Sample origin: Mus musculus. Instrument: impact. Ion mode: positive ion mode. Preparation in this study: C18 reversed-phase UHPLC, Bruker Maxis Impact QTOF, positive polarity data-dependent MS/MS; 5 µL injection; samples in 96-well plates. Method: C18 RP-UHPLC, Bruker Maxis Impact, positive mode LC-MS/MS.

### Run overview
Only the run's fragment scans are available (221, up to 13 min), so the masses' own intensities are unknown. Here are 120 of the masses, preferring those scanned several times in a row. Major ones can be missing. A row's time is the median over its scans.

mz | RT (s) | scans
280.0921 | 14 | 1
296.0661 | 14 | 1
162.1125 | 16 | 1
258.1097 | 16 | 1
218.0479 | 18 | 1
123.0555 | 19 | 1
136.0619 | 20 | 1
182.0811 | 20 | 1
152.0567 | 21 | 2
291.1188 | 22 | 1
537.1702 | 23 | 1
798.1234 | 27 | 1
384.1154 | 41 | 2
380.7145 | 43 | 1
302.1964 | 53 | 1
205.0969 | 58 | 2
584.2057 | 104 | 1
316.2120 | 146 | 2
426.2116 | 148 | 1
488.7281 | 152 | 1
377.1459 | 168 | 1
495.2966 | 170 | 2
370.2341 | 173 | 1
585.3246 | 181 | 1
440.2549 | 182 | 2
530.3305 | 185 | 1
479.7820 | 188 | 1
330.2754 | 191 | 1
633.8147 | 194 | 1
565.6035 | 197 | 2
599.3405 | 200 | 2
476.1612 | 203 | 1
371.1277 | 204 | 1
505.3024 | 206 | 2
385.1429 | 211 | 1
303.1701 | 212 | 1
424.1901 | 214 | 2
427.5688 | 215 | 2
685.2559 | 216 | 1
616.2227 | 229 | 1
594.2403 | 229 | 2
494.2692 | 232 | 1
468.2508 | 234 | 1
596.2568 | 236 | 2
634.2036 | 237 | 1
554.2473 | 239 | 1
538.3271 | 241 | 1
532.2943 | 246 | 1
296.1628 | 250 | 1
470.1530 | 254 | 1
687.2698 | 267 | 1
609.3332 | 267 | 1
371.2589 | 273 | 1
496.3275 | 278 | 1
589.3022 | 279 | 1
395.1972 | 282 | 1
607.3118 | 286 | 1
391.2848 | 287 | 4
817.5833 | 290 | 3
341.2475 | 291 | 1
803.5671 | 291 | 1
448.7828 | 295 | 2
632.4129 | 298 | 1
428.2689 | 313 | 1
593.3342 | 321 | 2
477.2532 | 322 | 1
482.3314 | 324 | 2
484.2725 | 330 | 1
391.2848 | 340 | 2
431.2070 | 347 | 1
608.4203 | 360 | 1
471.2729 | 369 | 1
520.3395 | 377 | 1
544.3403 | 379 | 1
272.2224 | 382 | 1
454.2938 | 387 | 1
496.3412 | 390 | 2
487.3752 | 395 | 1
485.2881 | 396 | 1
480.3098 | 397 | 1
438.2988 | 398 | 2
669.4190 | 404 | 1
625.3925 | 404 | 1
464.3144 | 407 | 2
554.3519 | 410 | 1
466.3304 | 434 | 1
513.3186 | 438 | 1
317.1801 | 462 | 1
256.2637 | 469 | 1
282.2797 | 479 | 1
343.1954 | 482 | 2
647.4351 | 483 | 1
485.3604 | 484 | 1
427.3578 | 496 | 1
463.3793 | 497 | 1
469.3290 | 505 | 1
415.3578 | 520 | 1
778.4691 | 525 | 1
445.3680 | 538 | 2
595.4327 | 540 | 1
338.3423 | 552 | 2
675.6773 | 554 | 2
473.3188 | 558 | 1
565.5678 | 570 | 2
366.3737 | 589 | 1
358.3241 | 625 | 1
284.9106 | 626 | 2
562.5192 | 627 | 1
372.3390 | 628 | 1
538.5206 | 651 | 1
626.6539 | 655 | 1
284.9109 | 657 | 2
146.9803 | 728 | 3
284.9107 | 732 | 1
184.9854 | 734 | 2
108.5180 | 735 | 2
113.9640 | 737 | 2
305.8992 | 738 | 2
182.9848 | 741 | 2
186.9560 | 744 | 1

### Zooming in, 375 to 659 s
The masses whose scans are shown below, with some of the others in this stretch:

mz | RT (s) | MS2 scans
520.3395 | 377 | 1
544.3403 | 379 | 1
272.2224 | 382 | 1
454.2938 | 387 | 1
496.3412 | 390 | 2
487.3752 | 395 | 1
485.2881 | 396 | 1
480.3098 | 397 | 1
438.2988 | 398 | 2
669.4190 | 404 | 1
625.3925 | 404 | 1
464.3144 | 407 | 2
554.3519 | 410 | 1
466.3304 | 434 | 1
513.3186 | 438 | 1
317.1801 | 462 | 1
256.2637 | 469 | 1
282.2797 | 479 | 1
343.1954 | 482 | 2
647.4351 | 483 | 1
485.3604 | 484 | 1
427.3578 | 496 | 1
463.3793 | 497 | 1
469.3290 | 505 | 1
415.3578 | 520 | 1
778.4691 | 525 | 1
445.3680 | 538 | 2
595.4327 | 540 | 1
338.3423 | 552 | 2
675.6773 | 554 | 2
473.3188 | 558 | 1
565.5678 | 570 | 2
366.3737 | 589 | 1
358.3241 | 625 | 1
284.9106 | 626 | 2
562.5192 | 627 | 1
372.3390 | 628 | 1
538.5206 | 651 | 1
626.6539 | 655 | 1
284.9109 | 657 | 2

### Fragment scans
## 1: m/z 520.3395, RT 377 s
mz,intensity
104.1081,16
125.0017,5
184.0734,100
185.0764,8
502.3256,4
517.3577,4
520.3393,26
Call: Lipid: LPC 18:2 (C26H50NO7P, [M+H]+).
Peaks:
  520.3393 = C26H51NO7P+ precursor
  184.0734 = C5H15NO4P+
  104.1081 = C5H14NO+

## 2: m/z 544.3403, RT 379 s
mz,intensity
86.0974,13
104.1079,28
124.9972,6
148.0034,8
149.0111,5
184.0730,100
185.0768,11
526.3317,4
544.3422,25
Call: LPC 20:4, C28H50NO7P, [M+H]+; lysophosphatidylcholine by its class-specific fragments. Double-bond position and branching are not determined.
Peaks:
  544.3422 = C28H51NO7P+ precursor
  526.3317 = C28H49NO6P+ (H2O lost)
  184.0730 = C5H15NO4P+
  104.1079 = C5H14NO+
  86.0974 = C5H12N+

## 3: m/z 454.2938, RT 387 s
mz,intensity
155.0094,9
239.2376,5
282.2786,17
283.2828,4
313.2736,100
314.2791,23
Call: LPE 16:0, C21H44NO7P, [M+H]+; lysophosphatidylethanolamine by its class-specific fragments.
Peaks:
  313.2736 = C19H37O3+
  282.2786 = C18H36NO+
  239.2376 = C16H31O+

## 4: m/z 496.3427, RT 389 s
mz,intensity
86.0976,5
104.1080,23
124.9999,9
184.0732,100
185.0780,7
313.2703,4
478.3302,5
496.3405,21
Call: lysophosphatidylcholine; LPC 16:0; C24H50NO7P; [M+H]+. Branching and the place of the chain on the backbone are not determined.
Peaks:
  496.3405 = C24H51NO7P+ precursor
  478.3302 = C24H49NO6P+ (H2O lost)
  184.0732 = C5H15NO4P+
  124.9999 = C2H6O4P+
  104.1080 = C5H14NO+

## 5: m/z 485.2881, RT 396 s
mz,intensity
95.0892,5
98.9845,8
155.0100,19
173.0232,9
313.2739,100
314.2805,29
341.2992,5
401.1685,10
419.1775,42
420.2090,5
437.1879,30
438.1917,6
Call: [M+H]+ of LPG 16:0, C22H45O9P.
Peaks:
  313.2739 = C19H37O3+
  155.0100 = C3H8O5P+
  98.9845 = H4O4P+

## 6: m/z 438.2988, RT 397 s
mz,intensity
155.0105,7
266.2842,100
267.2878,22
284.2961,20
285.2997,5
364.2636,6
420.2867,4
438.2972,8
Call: [M+H]+ of LPE O-16:1, C21H44NO6P; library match, given at the level the spectrum supports.
Peaks:
  438.2972 = C21H45NO6P+ precursor
  420.2867 = C21H43NO5P+ (H2O lost)
  284.2961 = C18H38NO+
  266.2842 = C18H36N+
  155.0105 = C3H8O5P+

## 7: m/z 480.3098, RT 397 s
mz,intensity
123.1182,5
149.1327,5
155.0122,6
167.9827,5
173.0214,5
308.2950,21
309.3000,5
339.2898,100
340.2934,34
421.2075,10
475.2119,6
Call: LPE 18:1, C23H46NO7P, [M+H]+; lysophosphatidylethanolamine by its class-specific fragments.
Peaks:
  339.2898 = C21H39O3+
  308.2950 = C20H38NO+
  173.0214 = C3H10O6P+
  149.1327 = C11H17+

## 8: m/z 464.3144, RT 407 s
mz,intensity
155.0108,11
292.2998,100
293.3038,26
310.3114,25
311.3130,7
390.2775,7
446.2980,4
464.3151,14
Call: Likely formula C23H46NO6P ([M+H]+, ion C23H47NO6P+).
Ranked candidates for C23H46NO6P [M+H]+:
  CCCCCC=CCC=CCCCCCCCCNCCOP(=O)(O)OCC(O)CO (in silico): 0.14
  other: 0.86
Peaks:
  464.3151 = C23H47NO6P+ precursor
  390.2775 = C20H41NO4P+ (C3H6O2 lost)
  310.3114 = C20H40NO+
  292.2998 = C20H38N+
  155.0108 = C3H8O5P+

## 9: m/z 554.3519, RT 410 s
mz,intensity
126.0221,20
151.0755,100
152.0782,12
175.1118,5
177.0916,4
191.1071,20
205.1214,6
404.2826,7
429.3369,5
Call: Likely formula C30H51NO6S ([M+H]+, ion C30H52NO6S+).
Ranked candidates for C30H51NO6S [M+H]+:
  Cc1c(O)cc2c(c1C)OC(C)(CCCC(C)CCCC(C)CCCC(C)C(=O)NCCS(=O)(=O)O)CC2 (in silico): 0.20
  other: 0.80
Peaks:
  429.3369 = C28H45O3+
  404.2826 = C21H42NO4S+
  191.1071 = C12H15O2+
  177.0916 = C11H13O2+
  175.1118 = C12H15O+
  151.0755 = C9H11O2+
  126.0221 = C2H8NO3S+

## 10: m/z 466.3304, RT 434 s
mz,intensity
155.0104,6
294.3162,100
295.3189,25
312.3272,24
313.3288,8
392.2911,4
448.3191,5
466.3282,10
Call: Likely formula C23H48NO6P ([M+H]+, ion C23H49NO6P+).
Ranked candidates for C23H48NO6P [M+H]+:
  CCCCCCCCC=CCCCCCCCCNCCOP(=O)(O)OCC(O)CO (in silico): 0.09
  other: 0.91
Peaks:
  466.3282 = C23H49NO6P+ precursor
  448.3191 = C23H47NO5P+ (H2O lost)
  312.3272 = C20H42NO+
  294.3162 = C20H40N+
  155.0104 = C3H8O5P+

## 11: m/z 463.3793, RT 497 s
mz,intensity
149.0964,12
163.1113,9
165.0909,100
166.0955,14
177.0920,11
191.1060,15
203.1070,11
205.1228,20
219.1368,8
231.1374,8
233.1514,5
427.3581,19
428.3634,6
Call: Likely formula C29H50O4 ([M+H]+, ion C29H51O4+).
Ranked candidates for C29H50O4 [M+H]+:
  Cc1c(C)c2c(c(C)c1O)CCC(C)(CCCC(C)CCCC(C)(O)CCCC(C)(C)O)O2: 0.22
  Cc1c(C)c2c(c(C)c1O)CCC(C)(CCCC(C)CC(O)CC(C)CCCC(C)(C)O)O2: 0.05
  CC1=C(C)C(=O)C(CCC(C)(O)CCCC(C)CCCC(C)CCCC(C)CO)=C(C)C1=O: 0.04
  other: 0.69
Peaks:
  427.3581 = C29H47O2+ (2 H2O lost)
  205.1228 = C13H17O2+
  203.1070 = C13H15O2+
  177.0920 = C11H13O2+
  165.0909 = C10H13O2+
  163.1113 = C11H15O+
  149.0964 = C10H13O+

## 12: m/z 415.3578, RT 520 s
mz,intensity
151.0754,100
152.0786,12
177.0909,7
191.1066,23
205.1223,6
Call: Ion formula probably C28H47O2+.
Peaks:
  205.1223 = C13H17O2+
  191.1066 = C12H15O2+
  177.0909 = C11H13O2+
  151.0754 = C9H11O2+

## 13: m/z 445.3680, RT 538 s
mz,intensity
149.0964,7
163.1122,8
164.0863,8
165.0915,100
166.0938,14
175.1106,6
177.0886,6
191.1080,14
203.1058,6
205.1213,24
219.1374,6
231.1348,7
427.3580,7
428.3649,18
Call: Composition C29H49O3+; not identified further. A better scan would help confirm this.
Ranked candidates for C29H48O3 [M+H]+:
  Cc1c(C)c2c(c(C)c1O)CC(=O)C(C)(CCCC(C)CCCC(C)CCCC(C)C)O2: 0.07
  Cc1c(C)c2c(c(C)c1O)CCC(C)(CCCC(C)CCCC(C)CCCC(C)C=O)O2 (in silico): 0.05
  other: 0.88
Peaks:
  428.3649 = C29H48O2+•
  427.3580 = C29H47O2+ (H2O lost)
  191.1080 = C12H15O2+
  165.0915 = C10H13O2+
  163.1122 = C11H15O+
  149.0964 = C10H13O+

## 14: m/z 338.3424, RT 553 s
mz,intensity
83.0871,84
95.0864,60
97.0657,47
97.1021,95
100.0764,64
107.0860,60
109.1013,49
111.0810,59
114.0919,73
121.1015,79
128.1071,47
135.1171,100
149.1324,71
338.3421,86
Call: Likely formula C22H43NO ([M+H]+, ion C22H44NO+).
Peaks:
  338.3421 = C22H44NO+ precursor
  149.1324 = C11H17+
  135.1171 = C10H15+
  128.1071 = C7H14NO+
  121.1015 = C9H13+
  114.0919 = C6H12NO+
  111.0810 = C7H11O+
  109.1013 = C8H13+
  107.0860 = C8H11+
  100.0764 = C5H10NO+
  97.1021 = C7H13+
  97.0657 = C6H9O+
  95.0864 = C7H11+

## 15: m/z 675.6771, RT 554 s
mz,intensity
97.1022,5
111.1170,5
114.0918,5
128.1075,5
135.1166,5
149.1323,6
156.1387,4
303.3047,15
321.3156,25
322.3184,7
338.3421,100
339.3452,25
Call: Appears at about the same time as scan 14, and together they fit one molecule, C22H43NO, as [M+H]+ there and [2M+H]+ here. The ion is then C44H87N2O2+.
Peaks:
  338.3421 = C22H44NO+
  321.3156 = C22H41O+
  303.3047 = C22H39+
  156.1387 = C9H18NO+
  149.1323 = C11H17+
  135.1166 = C10H15+
  128.1075 = C7H14NO+
  114.0918 = C6H12NO+
  111.1170 = C8H15+
  97.1022 = C7H13+

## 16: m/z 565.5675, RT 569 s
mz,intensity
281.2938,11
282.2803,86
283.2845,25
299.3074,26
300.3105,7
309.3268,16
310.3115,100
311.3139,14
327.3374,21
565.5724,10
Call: Likely N-[2-(hexadecanoylamino)ethyl]octadecanamide, CCCCCCCCCCCCCCCCCC(=O)NCCNC(=O)CCCCCCCCCCCCCCC or a close isomer (C36H72N2O2, [M+H]+). Class: Fatty Acyls.
Peaks:
  565.5724 = C36H73N2O2+ precursor
  327.3374 = C20H43N2O+
  310.3115 = C20H40NO+
  309.3268 = C20H41N2+
  299.3074 = C18H39N2O+
  282.2803 = C18H36NO+

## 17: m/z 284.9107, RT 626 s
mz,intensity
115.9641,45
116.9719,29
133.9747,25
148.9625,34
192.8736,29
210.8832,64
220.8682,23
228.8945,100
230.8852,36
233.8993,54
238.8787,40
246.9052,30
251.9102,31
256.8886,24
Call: Likely inorganic or metal-containing ion.

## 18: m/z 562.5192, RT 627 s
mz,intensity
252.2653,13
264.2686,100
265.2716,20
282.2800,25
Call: Lipid: Cer 18:1;O2/18:2 (C36H67NO3, [M+H]+).
Peaks:
  282.2800 = C18H36NO+
  264.2686 = C18H34N+

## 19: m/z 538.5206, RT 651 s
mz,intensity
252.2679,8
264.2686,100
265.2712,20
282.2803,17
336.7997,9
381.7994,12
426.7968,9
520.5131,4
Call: Level 3: Cer 18:1;O2/16:0 | C34H67NO3 | [M+H]+.
Peaks:
  282.2803 = C18H36NO+
  264.2686 = C18H34N+

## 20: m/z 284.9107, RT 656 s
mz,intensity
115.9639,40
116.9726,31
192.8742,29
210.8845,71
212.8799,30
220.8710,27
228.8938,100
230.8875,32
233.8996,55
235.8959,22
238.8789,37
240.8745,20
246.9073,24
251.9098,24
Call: Likely inorganic or metal-containing ion.

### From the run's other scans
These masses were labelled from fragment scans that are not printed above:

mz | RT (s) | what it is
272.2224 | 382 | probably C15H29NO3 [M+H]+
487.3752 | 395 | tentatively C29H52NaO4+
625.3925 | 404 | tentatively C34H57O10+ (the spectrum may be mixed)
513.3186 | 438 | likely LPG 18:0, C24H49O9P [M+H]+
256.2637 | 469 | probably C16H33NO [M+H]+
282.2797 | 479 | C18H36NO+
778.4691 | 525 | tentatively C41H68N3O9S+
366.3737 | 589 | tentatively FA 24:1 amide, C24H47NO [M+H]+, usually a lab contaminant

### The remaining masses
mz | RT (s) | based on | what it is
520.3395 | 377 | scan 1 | LPC 18:2, C26H50NO7P [M+H]+
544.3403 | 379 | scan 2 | LPC 20:4, C28H50NO7P [M+H]+
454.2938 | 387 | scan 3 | LPE 16:0, C21H44NO7P [M+H]+
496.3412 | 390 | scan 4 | LPC 16:0, C24H50NO7P [M+H]+
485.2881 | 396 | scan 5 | LPG 16:0, C22H45O9P [M+H]+
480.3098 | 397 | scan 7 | LPE 18:1, C23H46NO7P [M+H]+
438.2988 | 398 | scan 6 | putatively LPE O-16:1, C21H44NO6P [M+H]+
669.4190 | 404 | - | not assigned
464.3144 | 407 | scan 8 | probably C23H46NO6P [M+H]+
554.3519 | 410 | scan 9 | probably C30H51NO6S [M+H]+
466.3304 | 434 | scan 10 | probably C23H48NO6P [M+H]+
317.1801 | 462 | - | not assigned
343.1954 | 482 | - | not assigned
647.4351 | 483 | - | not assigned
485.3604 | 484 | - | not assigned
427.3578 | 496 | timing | probably [M+H-2H2O]+ of the molecule that gives 463.3793 (C29H50O4)
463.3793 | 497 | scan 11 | probably C29H50O4 [M+H]+
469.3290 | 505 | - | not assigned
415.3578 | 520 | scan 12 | tentatively C28H47O2+
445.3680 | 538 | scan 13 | probably C29H49O3+
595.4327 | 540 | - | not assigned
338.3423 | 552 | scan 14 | probably C22H43NO [M+H]+
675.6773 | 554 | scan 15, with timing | probably [2M+H]+ of the molecule that gives 338.3423 (C22H43NO)
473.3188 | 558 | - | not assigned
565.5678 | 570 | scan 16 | likely N-[2-(hexadecanoylamino)ethyl]octadecanamide or an isomer, C36H72N2O2 [M+H]+, usually a lab contaminant
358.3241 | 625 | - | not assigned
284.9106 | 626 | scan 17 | probably an inorganic or metal-containing ion
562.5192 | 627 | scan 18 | Cer 18:1;O2/18:2, C36H67NO3 [M+H]+
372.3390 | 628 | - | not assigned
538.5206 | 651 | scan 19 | Cer 18:1;O2/16:0, C34H67NO3 [M+H]+
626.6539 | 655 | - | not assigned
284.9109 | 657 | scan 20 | probably an inorganic or metal-containing ion

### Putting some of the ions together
- At 497 s, 2 masses probably come from one molecule, C29H50O4: 463.3793 [M+H]+ and 427.3578 [M+H-2H2O]+.
- At 552 s, 2 masses probably come from one molecule, C22H43NO: 338.3423 [M+H]+ and 675.6773 [2M+H]+.